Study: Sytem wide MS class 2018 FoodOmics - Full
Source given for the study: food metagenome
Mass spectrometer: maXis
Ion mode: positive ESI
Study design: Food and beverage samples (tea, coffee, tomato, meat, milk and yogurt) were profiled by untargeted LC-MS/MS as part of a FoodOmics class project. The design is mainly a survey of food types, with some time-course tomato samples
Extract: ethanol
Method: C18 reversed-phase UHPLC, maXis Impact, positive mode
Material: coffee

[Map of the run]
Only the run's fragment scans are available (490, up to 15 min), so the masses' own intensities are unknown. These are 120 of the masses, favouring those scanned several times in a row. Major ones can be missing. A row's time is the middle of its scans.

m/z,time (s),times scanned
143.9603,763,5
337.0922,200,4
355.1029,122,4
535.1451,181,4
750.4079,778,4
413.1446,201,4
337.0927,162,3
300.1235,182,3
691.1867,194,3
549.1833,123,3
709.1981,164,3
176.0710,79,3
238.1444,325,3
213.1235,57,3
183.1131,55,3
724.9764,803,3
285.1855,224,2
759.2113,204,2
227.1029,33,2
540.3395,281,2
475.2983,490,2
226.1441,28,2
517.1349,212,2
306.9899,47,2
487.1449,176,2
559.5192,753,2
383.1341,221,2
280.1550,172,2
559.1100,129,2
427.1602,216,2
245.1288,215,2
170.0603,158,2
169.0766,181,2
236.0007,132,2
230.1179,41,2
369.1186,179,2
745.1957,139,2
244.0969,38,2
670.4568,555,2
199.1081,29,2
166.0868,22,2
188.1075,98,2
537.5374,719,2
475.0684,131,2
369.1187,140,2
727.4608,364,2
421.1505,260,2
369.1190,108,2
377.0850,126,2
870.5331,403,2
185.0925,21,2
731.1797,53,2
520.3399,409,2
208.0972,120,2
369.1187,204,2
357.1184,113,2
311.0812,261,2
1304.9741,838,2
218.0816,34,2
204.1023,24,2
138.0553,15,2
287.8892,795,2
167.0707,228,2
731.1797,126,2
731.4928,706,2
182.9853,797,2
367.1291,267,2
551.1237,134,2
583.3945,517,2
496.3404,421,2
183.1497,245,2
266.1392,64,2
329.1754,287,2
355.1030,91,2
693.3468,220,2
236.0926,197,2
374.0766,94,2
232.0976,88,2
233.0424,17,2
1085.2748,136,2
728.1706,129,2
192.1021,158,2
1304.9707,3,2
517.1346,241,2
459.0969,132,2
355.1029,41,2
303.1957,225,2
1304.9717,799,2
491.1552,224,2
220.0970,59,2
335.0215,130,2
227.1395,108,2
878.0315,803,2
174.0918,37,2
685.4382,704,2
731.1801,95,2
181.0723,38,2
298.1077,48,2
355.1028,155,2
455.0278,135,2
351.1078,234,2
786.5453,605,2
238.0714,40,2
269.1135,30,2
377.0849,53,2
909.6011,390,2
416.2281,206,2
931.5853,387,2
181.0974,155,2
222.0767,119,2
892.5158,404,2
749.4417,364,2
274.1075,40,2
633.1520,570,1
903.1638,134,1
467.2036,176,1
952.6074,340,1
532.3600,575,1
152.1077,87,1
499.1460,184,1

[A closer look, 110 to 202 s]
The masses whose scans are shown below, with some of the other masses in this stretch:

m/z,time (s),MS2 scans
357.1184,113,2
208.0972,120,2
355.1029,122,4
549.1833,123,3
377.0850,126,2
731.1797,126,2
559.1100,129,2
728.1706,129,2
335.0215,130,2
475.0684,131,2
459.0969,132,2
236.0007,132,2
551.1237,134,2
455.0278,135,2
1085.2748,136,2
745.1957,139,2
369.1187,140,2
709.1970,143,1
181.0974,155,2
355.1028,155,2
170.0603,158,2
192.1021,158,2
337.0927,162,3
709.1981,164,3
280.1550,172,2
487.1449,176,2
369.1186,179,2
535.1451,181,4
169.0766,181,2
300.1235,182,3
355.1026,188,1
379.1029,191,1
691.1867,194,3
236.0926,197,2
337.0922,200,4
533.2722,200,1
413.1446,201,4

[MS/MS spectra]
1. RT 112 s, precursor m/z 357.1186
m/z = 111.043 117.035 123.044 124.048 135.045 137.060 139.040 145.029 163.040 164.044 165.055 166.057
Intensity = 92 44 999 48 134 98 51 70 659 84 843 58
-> Tentatively O=C(CCc1ccc(O)c(O)c1)OC1CC(O)(C(=O)O)CC(O)C1O or a related isomer (C16H20O9, [M+H]+). (p = 0.51). Likely class: Organooxygen compounds.
Chance of each structure for C16H20O9 [M+H]+:
  0.36 O=C(CCc1ccc(O)c(O)c1)OC1CC(O)(C(=O)O)CC(O)C1O
  0.03 O=C(CCc1ccc(O)c(O)c1)OC1C(O)CC(O)(C(=O)O)CC1O (in silico)
  0.61 other

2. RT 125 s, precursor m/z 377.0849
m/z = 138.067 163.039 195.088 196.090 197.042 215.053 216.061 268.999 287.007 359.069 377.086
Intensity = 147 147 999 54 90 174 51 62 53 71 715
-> The ion is C16H18NaO9+. This scan alone may not settle the call.

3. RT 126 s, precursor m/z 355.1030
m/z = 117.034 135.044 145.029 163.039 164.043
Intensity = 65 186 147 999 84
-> C16H18O9, seen as [M+H]+. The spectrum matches Chlorogenic Acid, c1cc(C=CC(=O)OC2CC(O)(C(=O)O)CC(O)C2O)cc(O)c1O (MSI level 2). Alternative with the same formula: Cryptochlorogenic acid (O=C(C=Cc1ccc(O)c(O)c1)OC1C(O)CC(O)(C(=O)O)CC1O). Class: Organic oxygen compounds > Organooxygen compounds.

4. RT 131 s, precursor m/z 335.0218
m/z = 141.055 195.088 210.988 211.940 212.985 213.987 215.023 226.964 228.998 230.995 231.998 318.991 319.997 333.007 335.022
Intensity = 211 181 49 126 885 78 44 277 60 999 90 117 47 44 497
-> Tentative formulas, best first: C9H12N4O6PS+, score 0.28. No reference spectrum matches.

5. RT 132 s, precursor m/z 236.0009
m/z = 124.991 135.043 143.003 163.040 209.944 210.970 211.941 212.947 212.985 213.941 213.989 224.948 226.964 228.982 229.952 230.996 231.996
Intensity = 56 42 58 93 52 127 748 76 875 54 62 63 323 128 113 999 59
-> Reads as inorganic or metal-containing ion. (p = 0.80)

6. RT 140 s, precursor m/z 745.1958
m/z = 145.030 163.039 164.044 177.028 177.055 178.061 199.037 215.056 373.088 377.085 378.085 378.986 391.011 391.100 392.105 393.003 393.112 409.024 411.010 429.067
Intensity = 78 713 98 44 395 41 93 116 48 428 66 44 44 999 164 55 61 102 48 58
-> Ion C33H38NaO18+, likely [M+Na]+ of C33H38O18; structure open. (p = 0.87) Likely class: Organooxygen compounds.

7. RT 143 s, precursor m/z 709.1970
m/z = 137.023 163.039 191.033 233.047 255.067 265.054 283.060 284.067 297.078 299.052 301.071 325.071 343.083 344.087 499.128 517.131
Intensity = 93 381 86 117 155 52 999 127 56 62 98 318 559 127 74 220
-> Ion C32H37O18+, likely [M+H]+ of C32H36O18; structure open. (p = 0.82)

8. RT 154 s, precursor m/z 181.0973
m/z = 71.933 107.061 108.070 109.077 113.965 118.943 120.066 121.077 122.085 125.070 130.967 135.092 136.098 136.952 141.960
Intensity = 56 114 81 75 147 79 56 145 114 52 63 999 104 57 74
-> Losses from the precursor: CH2O2 to 135.092, C2H4O2 to 121.077. Best ion formula, uncertain: C9H13N2O2+. This spectrum alone may not be enough to confirm it. (p = 0.83)

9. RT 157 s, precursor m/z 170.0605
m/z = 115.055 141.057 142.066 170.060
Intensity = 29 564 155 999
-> Losses from the precursor: CO to 142.066. Fragment formulas: 142.066 C10H8N+, 115.055 C9H7+. Ion C11H8NO+, likely [M+H]+ of C11H7NO; structure open. (p = 0.82)

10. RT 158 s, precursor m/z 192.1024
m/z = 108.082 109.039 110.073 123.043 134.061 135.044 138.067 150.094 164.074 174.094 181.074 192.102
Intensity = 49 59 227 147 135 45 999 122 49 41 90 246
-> The ion is C11H14NO2+. This scan alone may not settle the call.

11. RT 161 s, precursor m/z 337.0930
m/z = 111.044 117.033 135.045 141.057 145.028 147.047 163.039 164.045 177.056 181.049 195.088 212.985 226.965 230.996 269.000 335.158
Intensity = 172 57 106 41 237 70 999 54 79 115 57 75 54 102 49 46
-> Best ion formula, uncertain: C16H17O8+. Another ion of the same compound would help confirm this. (p = 0.53)

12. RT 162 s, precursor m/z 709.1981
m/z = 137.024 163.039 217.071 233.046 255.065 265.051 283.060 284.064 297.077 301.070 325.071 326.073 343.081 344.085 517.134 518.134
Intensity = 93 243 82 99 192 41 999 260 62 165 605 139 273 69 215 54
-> Ion C32H37O18+, likely [M+H]+ of C32H36O18; structure open. (p = 0.84)

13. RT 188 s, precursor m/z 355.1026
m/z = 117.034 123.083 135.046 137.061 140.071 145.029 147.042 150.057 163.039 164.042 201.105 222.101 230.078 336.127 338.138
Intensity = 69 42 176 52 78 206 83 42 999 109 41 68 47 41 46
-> Small ions: 140.071 C7H10NO2+. Formula: undetermined. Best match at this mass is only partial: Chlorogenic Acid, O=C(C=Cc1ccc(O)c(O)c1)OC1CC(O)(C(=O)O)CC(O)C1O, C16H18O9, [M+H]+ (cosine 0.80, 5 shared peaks).

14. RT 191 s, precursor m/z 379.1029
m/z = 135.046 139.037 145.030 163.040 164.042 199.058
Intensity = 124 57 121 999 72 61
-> The ion is C18H19O9+. This scan alone may not settle the call. (p = 0.97).
Chance of each structure for C18H20O10 [M+H-H2O]+:
  0.12 CC(=O)OC1C(O)CC(O)(C(=O)O)CC1OC(=O)C=Cc1ccc(O)c(O)c1
  0.10 CC(=O)OC1CC(O)(C(=O)O)CC(OC(=O)C=Cc2ccc(O)c(O)c2)C1O
  0.78 other

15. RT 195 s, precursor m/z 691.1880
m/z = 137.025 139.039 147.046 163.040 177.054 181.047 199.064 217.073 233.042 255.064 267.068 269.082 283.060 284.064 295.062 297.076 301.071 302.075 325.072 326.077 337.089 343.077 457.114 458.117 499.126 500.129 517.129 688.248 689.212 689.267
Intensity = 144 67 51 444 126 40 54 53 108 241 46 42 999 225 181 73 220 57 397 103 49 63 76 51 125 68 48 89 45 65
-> Best ion formula, uncertain: C32H35O17+. (p = 0.80)

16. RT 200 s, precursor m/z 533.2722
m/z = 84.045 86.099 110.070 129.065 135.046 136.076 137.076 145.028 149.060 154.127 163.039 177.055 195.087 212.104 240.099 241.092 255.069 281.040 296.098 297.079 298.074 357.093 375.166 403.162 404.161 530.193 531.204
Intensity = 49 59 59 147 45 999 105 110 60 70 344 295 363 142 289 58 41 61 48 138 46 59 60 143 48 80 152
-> Assigned product ions: 403.162 C19H23N4O6+, 240.099 C10H14N3O4+, 195.087 C7H15O6+, 177.055 C10H9O3+, 136.076 C8H10NO+, 129.065 C5H9N2O2+. Best ion formula, uncertain: C25H37N6O7+. (p = 0.66)

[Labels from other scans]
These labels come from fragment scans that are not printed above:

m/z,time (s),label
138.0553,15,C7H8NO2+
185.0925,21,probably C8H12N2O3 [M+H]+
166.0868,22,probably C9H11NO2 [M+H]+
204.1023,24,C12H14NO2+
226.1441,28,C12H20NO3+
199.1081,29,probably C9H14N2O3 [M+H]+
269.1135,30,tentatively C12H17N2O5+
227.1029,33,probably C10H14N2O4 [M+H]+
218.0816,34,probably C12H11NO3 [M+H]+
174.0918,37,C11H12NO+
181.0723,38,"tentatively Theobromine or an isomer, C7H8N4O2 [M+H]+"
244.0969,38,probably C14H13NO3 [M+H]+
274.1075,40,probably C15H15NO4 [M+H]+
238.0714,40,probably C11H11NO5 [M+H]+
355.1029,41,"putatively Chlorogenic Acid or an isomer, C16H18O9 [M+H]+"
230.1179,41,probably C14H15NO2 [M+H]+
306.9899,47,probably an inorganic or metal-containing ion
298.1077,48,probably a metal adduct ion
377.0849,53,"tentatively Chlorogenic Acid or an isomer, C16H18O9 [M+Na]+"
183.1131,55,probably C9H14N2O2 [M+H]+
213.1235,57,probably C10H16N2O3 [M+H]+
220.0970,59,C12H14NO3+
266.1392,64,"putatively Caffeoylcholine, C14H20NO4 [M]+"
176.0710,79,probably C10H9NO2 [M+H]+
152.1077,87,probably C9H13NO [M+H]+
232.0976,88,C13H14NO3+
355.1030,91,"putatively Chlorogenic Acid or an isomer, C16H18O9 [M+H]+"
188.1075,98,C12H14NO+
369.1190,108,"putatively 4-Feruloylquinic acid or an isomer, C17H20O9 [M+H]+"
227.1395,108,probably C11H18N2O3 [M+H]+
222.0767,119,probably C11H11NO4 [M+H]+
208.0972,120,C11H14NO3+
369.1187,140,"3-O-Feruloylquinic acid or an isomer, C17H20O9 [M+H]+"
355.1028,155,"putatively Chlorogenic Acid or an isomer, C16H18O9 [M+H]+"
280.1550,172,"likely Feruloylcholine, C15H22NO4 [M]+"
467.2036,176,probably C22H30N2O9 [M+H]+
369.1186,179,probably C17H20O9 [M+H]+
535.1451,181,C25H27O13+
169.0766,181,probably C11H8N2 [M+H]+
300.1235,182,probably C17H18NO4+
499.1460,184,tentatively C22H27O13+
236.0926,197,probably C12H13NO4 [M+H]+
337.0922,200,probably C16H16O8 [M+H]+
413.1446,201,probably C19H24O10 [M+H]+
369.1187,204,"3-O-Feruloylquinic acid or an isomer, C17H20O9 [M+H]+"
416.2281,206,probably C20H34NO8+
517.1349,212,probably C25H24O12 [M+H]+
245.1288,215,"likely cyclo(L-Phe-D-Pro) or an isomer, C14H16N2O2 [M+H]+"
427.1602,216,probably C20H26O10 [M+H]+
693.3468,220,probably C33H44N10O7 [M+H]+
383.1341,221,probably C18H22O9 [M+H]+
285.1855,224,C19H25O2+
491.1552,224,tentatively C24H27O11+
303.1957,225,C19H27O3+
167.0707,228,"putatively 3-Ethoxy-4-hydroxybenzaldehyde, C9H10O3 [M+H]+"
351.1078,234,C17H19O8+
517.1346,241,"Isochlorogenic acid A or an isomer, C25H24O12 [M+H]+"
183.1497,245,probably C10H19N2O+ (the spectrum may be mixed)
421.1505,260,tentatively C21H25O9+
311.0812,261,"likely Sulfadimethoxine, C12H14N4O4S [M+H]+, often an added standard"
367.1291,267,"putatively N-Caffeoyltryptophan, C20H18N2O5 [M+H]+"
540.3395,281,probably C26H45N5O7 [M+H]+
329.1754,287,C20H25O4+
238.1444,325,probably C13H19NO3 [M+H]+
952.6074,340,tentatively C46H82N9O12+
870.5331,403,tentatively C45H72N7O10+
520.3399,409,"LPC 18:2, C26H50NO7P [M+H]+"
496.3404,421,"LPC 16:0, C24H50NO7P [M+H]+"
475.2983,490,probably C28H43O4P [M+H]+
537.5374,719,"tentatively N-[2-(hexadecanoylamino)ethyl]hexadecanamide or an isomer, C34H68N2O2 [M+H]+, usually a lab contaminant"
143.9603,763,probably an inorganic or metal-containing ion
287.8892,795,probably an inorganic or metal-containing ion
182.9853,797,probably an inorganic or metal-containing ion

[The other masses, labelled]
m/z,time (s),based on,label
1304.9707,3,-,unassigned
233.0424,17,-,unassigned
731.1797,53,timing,probably [2M+Na]+ of the molecule that gives 377.0849 (tentatively Chlorogenic Acid or an isomer)
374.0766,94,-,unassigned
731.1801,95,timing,probably [2M+Na]+ of the molecule that gives 355.1030 (putatively Chlorogenic Acid or an isomer)
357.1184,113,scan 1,"tentatively O=C(CCc1ccc(O)c(O)c1)OC1CC(O)(C(=O)O)CC(O)C1O or an isomer, C16H20O9 [M+H]+"
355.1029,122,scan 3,"putatively Chlorogenic Acid or an isomer, C16H18O9 [M+H]+"
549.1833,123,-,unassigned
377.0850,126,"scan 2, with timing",probably [M+Na]+ of the molecule that gives 355.1029 (putatively Chlorogenic Acid or an isomer)
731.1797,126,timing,probably [2M+Na]+ of the molecule that gives 355.1029 (putatively Chlorogenic Acid or an isomer)
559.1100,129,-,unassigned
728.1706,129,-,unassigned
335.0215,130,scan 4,unassigned
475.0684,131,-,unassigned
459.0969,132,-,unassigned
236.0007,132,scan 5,probably an inorganic or metal-containing ion
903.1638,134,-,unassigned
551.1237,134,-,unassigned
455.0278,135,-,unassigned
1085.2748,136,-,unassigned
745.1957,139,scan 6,probably C33H38O18 [M+Na]+
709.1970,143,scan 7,probably C32H36O18 [M+H]+
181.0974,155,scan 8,tentatively C9H13N2O2+
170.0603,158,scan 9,probably C11H7NO [M+H]+
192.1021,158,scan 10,probably C11H14NO2+
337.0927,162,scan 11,tentatively C16H17O8+
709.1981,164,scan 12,probably C32H36O18 [M+H]+
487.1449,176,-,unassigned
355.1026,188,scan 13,unassigned
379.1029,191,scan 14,probably C18H19O9+
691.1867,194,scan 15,tentatively C32H35O17+
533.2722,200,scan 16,tentatively C25H37N6O7+
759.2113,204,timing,probably [2M+Na]+ of the molecule that gives 369.1187 (3-O-Feruloylquinic acid or an isomer)
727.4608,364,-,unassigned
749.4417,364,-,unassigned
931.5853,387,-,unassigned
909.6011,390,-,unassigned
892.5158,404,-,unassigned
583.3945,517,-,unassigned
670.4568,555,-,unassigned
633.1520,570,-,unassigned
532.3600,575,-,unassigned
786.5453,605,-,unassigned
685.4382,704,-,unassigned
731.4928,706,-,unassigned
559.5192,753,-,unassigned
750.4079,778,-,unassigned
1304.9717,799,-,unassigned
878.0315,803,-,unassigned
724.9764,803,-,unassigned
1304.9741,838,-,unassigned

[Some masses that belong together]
- At 53 s, 2 masses probably come from one molecule, tentatively Chlorogenic Acid or an isomer (C16H18O9): 377.0849 [M+Na]+ and 731.1797 [2M+Na]+.
- At 91 s, 2 masses probably come from one molecule, putatively Chlorogenic Acid or an isomer (C16H18O9): 355.1030 [M+H]+ and 731.1801 [2M+Na]+.
- At 122 s, 3 masses probably come from one molecule, putatively Chlorogenic Acid or an isomer (C16H18O9): 355.1029 [M+H]+, 377.0850 [M+Na]+ and 731.1797 [2M+Na]+.
- At 204 s, 2 masses probably come from one molecule, 3-O-Feruloylquinic acid or an isomer (C17H20O9): 369.1187 [M+H]+ and 759.2113 [2M+Na]+.